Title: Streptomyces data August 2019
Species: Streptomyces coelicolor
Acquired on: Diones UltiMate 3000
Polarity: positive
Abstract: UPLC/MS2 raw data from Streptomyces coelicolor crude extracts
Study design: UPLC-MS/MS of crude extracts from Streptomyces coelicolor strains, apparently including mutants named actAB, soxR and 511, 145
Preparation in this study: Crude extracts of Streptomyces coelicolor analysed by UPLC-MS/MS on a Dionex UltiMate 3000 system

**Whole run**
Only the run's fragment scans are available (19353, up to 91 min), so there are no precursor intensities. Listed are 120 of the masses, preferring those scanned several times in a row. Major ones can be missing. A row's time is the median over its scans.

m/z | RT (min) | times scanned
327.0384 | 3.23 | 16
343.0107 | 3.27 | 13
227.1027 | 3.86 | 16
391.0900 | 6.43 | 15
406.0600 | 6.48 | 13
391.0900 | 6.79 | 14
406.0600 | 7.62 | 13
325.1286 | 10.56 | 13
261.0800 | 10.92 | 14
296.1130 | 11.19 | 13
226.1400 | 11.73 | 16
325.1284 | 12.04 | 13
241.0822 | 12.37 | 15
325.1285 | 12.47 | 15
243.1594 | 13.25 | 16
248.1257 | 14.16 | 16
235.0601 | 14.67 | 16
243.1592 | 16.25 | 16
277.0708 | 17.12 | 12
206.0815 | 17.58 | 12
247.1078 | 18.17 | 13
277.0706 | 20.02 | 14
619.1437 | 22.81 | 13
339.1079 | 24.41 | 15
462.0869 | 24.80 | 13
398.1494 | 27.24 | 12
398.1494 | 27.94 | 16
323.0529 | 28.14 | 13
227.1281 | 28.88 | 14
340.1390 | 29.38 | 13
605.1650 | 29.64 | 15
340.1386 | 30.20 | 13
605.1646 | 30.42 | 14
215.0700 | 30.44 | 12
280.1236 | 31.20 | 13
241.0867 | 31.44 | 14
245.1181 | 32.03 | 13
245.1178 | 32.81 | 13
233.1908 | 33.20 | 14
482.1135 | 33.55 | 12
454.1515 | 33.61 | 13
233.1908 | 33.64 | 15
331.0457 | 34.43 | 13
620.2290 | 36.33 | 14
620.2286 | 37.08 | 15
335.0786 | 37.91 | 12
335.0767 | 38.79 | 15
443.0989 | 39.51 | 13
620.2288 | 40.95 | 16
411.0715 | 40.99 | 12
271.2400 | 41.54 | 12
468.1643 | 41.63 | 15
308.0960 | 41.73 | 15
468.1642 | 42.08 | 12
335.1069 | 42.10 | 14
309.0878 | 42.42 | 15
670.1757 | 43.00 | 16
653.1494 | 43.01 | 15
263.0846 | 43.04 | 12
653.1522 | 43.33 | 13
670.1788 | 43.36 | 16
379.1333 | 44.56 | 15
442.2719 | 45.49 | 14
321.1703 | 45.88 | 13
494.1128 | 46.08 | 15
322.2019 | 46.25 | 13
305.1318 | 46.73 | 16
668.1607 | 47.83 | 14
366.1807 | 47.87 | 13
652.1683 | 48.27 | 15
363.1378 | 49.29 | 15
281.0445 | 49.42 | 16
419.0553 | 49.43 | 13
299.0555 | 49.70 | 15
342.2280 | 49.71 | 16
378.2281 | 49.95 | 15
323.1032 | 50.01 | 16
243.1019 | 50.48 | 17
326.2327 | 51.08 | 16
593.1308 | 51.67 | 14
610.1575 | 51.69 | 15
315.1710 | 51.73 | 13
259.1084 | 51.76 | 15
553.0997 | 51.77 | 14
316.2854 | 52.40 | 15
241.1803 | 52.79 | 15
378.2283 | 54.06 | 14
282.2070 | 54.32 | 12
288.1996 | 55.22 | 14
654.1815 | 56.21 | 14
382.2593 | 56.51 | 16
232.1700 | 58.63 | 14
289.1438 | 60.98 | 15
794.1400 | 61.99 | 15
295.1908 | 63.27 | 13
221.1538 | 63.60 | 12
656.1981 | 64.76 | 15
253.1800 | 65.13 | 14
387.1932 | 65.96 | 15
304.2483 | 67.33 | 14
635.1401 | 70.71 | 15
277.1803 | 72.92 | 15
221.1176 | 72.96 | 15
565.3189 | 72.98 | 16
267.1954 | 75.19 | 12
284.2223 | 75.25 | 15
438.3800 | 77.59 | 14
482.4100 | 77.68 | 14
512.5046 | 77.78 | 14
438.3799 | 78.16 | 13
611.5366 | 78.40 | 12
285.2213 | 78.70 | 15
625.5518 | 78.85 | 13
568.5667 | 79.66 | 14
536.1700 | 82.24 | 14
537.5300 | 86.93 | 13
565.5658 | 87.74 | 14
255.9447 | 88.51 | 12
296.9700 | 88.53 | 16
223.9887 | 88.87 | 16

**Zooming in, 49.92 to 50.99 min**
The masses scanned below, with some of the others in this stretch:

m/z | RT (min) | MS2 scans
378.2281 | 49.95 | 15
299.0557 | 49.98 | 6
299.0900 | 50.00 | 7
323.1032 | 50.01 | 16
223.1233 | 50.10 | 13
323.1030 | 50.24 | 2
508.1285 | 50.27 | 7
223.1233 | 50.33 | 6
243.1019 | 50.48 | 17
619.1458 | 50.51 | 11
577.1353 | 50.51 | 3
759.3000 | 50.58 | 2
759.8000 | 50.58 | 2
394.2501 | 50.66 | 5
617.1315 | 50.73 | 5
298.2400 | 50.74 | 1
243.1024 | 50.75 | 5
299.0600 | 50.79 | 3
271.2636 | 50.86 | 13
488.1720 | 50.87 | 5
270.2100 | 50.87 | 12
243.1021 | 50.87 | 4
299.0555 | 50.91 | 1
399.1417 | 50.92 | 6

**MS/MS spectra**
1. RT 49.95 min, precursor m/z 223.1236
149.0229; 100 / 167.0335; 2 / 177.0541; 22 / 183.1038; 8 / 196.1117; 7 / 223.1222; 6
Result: Best ion formula, uncertain: C15H15N2+. This spectrum alone may not be enough to confirm it. Much of the strong signal is not assigned to this ion.

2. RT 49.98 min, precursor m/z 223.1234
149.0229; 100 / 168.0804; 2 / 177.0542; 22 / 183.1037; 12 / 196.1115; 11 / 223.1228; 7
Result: Best ion formula, uncertain: C15H15N2+. This spectrum alone may not be enough to confirm it. Much of the strong signal is not assigned to this ion.

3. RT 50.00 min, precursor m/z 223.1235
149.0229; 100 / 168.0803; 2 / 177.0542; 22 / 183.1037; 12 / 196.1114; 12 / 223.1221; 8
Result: Best ion formula, uncertain: C15H15N2+. This spectrum alone may not be enough to confirm it. Much of the strong signal is not assigned to this ion.

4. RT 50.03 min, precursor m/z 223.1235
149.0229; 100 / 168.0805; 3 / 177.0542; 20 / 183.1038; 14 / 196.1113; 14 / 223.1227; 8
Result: Best ion formula, uncertain: C15H15N2+. This spectrum alone may not be enough to confirm it. Much of the strong signal is not assigned to this ion.

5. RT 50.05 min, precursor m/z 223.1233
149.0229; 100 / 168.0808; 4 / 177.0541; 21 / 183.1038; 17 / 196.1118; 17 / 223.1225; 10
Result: Best ion formula, uncertain: C15H15N2+. This spectrum alone may not be enough to confirm it. Much of the strong signal is not assigned to this ion.

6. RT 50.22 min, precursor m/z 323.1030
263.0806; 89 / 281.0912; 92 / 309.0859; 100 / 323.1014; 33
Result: Tentatively COC(=O)c1cc2c([nH]c3ccccc32)c(-c2ccc(CO)o2)n1 (C18H14N2O4, [M+H]+). Confidence 0.64.
Peak assignments:
  m/z 263.0806 C16H11N2O2+ (loss of C2H4O2)
  m/z 281.0912 C16H13N2O3+ (loss of C2H2O)
  m/z 309.0859 C17H13N2O4+ (loss of CH2)
  m/z 323.1014 C18H15N2O4+ precursor
Structure candidates for C18H14N2O4 [M+H]+, most likely first:
  COC(=O)c1cc2c([nH]c3ccccc32)c(-c2ccc(CO)o2)n1 0.64
  other 0.36

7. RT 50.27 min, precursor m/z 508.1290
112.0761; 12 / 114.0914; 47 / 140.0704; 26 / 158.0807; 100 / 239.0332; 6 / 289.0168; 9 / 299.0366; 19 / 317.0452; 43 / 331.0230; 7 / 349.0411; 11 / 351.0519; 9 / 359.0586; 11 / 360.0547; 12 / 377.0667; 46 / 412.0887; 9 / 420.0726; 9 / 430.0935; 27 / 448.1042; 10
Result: Small ions: 114.0914 C6H12NO+, 112.0761 C6H10NO+.

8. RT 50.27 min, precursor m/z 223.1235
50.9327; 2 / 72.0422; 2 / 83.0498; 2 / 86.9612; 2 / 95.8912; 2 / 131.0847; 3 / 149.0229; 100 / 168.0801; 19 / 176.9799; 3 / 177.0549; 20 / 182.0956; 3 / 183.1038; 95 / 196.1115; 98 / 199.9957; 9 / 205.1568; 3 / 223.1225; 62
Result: Ion C15H15N2+, likely [M+H]+ of C15H14N2; structure open. Confidence 0.88.
Peak assignments:
  m/z 168.0801 C12H10N+ (loss of C3H5N)
  m/z 183.1038 C13H13N+•
  m/z 196.1115 C14H14N+ (loss of HCN)
  m/z 223.1225 C15H15N2+ precursor
Structure candidates for C15H14N2 [M+H]+, most likely first:
  N#CCc1c2n(c3ccccc13)CCC1CC21 0.11
  other 0.89

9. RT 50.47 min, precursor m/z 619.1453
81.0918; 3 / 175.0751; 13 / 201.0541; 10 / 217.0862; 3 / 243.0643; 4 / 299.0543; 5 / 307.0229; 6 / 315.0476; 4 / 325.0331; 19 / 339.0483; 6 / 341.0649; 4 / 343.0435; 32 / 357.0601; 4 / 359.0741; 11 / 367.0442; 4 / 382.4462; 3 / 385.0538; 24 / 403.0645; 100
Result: Ion C32H27O13+, likely [M+H]+ of C32H26O13; structure open. Confidence 0.75.
Peak assignments:
  m/z 175.0751 C11H11O2+
  m/z 201.0541 C12H9O3+
  m/z 299.0543 C16H11O6+
  m/z 315.0476 C16H11O7+
  m/z 325.0331 C17H9O7+
  m/z 339.0483 C18H11O7+
  m/z 343.0435 C17H11O8+
  m/z 359.0741 C18H15O8+
  m/z 385.0538 C19H13O9+
  m/z 403.0645 C19H15O10+

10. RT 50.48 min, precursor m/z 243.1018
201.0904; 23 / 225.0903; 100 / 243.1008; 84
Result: Ion C15H15O3+, likely [M+H]+ of C15H14O3; structure open. Confidence 0.98.
Peak assignments:
  m/z 201.0904 C13H13O2+ (loss of C2H2O)
  m/z 225.0903 C15H13O2+ (loss of H2O)
  m/z 243.1008 C15H15O3+ precursor

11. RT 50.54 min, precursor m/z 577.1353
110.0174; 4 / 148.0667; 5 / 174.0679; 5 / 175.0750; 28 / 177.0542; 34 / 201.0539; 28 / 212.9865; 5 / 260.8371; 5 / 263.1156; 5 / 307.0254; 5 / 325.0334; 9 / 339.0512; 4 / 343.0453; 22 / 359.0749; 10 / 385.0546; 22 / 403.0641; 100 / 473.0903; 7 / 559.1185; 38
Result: Ion C30H25O12+, likely [M+H]+ of C30H24O12; structure open. Confidence 0.87.
Peak assignments:
  m/z 175.0750 C11H11O2+
  m/z 177.0542 C10H9O3+
  m/z 201.0539 C12H9O3+
  m/z 325.0334 C17H9O7+
  m/z 339.0512 C18H11O7+
  m/z 343.0453 C17H11O8+
  m/z 359.0749 C18H15O8+
  m/z 385.0546 C19H13O9+
  m/z 403.0641 C19H15O10+

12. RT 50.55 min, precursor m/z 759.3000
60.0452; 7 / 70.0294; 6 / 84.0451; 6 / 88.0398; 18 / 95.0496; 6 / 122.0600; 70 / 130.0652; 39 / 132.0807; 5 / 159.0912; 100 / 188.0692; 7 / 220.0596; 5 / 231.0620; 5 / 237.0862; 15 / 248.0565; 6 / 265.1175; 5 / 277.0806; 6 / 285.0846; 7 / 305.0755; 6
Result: Small ions: 159.0912 C10H11N2+, 130.0652 C9H8N+, 122.0600 C7H8NO+, 95.0496 C6H7O+, 88.0398 C3H6NO2+, 84.0451 C4H6NO+, 70.0294 C3H4NO+, 60.0452 C2H6NO+.

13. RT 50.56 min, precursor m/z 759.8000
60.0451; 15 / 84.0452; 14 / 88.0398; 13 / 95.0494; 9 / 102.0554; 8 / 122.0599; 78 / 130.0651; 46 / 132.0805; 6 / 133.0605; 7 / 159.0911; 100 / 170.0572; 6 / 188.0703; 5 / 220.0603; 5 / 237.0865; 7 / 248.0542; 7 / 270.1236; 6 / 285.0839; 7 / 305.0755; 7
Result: Small ions: 159.0911 C10H11N2+, 132.0805 C9H10N+, 130.0651 C9H8N+, 122.0599 C7H8NO+, 102.0554 C4H8NO2+, 95.0494 C6H7O+, 88.0398 C3H6NO2+, 84.0452 C4H6NO+, 60.0451 C2H6NO+.

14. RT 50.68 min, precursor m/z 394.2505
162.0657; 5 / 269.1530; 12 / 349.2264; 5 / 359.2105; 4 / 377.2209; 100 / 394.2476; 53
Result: Best ion formula, uncertain: C24H32N3O2+. A better scan would help confirm this. Confidence 0.87.
Peak assignments:
  m/z 162.0657 C8H8N3O+
  m/z 269.1530 C18H21O2+
  m/z 349.2264 C23H29N2O+ (loss of CH3NO)
  m/z 377.2209 C24H29N2O2+ (loss of NH3)
  m/z 394.2476 C24H32N3O2+ precursor

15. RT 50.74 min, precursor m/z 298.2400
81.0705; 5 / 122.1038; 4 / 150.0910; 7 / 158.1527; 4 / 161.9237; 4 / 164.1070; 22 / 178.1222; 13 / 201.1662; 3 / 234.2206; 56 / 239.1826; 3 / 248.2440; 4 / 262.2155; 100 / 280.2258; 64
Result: Ion C17H32NO3+, likely [M+H]+ of C17H31NO3; structure open. Confidence 0.77.
Peak assignments:
  m/z 81.0705 C6H9+
  m/z 150.0910 C9H12NO+
  m/z 234.2206 C16H28N+ (loss of CH2O2 + H2O)
  m/z 262.2155 C17H28NO+ (loss of 2 H2O)
  m/z 280.2258 C17H30NO2+ (loss of H2O)

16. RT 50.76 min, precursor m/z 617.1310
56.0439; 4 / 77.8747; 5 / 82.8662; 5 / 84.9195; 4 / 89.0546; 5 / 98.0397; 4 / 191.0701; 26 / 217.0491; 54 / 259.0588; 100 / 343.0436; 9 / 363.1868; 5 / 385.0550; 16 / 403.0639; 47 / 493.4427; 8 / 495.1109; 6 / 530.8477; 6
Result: Candidate ion formulas, none certain: C32H25O13+ 0.22.

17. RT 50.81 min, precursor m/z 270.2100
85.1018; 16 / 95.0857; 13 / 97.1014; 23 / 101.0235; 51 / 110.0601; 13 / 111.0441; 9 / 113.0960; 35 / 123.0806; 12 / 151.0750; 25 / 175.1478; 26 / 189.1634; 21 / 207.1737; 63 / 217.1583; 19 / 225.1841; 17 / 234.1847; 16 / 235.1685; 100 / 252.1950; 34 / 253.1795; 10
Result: Unassigned.

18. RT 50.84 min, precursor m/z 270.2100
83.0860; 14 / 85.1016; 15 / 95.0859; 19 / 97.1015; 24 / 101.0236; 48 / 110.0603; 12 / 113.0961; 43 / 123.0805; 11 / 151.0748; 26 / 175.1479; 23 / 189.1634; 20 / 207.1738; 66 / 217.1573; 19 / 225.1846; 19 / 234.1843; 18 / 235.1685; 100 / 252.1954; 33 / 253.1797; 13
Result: Unassigned.

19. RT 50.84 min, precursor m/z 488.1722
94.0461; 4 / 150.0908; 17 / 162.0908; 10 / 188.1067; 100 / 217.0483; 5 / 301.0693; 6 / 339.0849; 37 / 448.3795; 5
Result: Candidate ion formulas, none certain: C28H26NO7+ 0.29; C19H31NNaO12+ 0.10.

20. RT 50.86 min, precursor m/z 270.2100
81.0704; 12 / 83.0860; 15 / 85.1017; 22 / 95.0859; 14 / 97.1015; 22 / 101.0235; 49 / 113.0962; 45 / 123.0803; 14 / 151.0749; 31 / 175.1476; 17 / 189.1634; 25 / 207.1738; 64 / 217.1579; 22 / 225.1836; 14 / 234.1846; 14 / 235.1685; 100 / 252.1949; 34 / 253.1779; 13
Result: Unknown.

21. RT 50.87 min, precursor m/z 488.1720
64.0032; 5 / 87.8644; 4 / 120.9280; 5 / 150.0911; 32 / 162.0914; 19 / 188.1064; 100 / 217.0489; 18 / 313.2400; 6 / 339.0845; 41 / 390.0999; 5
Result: Candidate ion formulas, none certain: C23H31NNaO7S+ 0.40; C19H31NNaO12+ 0.10.

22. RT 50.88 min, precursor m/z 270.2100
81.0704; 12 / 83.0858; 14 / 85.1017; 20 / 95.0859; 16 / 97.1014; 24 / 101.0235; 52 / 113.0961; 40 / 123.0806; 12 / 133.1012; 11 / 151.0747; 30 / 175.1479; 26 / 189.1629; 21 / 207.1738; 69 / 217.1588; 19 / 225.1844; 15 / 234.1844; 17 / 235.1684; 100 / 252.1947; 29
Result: No annotation.

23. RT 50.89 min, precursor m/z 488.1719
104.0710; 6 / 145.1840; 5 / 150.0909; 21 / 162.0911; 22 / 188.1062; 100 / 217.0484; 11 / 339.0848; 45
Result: Candidate ion formulas, none certain: C28H26NO7+ 0.24. Small ions: 104.0710 C4H10NO2+.

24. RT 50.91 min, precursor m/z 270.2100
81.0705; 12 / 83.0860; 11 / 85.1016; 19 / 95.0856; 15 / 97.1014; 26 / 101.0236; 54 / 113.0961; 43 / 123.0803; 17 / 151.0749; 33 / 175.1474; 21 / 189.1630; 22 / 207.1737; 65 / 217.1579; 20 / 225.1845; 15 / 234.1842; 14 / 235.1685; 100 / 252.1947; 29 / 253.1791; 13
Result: Unknown.

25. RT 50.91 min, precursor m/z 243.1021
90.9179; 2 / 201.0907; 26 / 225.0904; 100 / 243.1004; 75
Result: Ion C15H15O3+, likely [M+H]+ of C15H14O3; structure open. Confidence 0.78.
Peak assignments:
  m/z 201.0907 C13H13O2+ (loss of C2H2O)
  m/z 225.0904 C15H13O2+ (loss of H2O)
  m/z 243.1004 C15H15O3+ precursor
Structure candidates for C15H14O3 [M+H]+, most likely first:
  alpha-Lapachone, CC1(C)CCC2=C(O1)C(=O)c1ccccc1C2=O 0.30
  other 0.70

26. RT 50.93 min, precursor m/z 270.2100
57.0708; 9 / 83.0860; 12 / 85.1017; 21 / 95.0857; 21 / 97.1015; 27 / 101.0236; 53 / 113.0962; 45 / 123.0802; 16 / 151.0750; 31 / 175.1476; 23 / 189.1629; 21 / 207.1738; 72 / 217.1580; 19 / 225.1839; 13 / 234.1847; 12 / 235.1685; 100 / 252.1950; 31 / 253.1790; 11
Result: Unknown.

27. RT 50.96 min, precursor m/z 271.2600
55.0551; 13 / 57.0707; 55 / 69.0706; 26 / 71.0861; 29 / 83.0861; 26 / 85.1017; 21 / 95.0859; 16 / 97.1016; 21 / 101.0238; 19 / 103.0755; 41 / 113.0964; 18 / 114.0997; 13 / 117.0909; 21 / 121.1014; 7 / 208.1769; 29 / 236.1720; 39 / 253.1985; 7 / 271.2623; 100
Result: Small ions: 71.0861 C5H11+, 69.0706 C5H9+.

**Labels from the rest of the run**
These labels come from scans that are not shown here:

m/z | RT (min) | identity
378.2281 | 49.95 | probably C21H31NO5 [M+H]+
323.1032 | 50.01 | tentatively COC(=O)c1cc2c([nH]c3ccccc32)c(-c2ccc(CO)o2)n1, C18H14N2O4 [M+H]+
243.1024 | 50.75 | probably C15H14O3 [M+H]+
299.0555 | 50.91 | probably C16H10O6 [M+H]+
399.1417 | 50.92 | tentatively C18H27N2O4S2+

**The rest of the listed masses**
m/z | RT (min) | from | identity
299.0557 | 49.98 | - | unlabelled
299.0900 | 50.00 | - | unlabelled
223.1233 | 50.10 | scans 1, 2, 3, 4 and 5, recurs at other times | tentatively C15H15N2+ (the spectrum may be mixed) (perhaps background, or a peak's tail)
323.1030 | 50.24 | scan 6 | tentatively COC(=O)c1cc2c([nH]c3ccccc32)c(-c2ccc(CO)o2)n1, C18H14N2O4 [M+H]+
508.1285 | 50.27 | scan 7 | unlabelled
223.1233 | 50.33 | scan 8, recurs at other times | probably C15H14N2 [M+H]+ (perhaps background, or a peak's tail)
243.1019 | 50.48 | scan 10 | probably C15H14O3 [M+H]+
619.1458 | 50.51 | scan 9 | probably C32H26O13 [M+H]+
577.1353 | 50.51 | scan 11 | probably C30H24O12 [M+H]+
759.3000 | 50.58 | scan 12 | unlabelled
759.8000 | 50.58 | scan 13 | unlabelled
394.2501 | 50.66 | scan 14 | tentatively C24H32N3O2+
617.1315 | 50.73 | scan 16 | unlabelled
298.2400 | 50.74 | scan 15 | probably C17H31NO3 [M+H]+
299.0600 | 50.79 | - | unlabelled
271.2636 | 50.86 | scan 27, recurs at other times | unlabelled (perhaps background, or a peak's tail)
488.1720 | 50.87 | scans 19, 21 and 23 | unlabelled
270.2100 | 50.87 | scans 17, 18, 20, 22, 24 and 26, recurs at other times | unlabelled (perhaps background, or a peak's tail)
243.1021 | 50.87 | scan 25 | probably C15H14O3 [M+H]+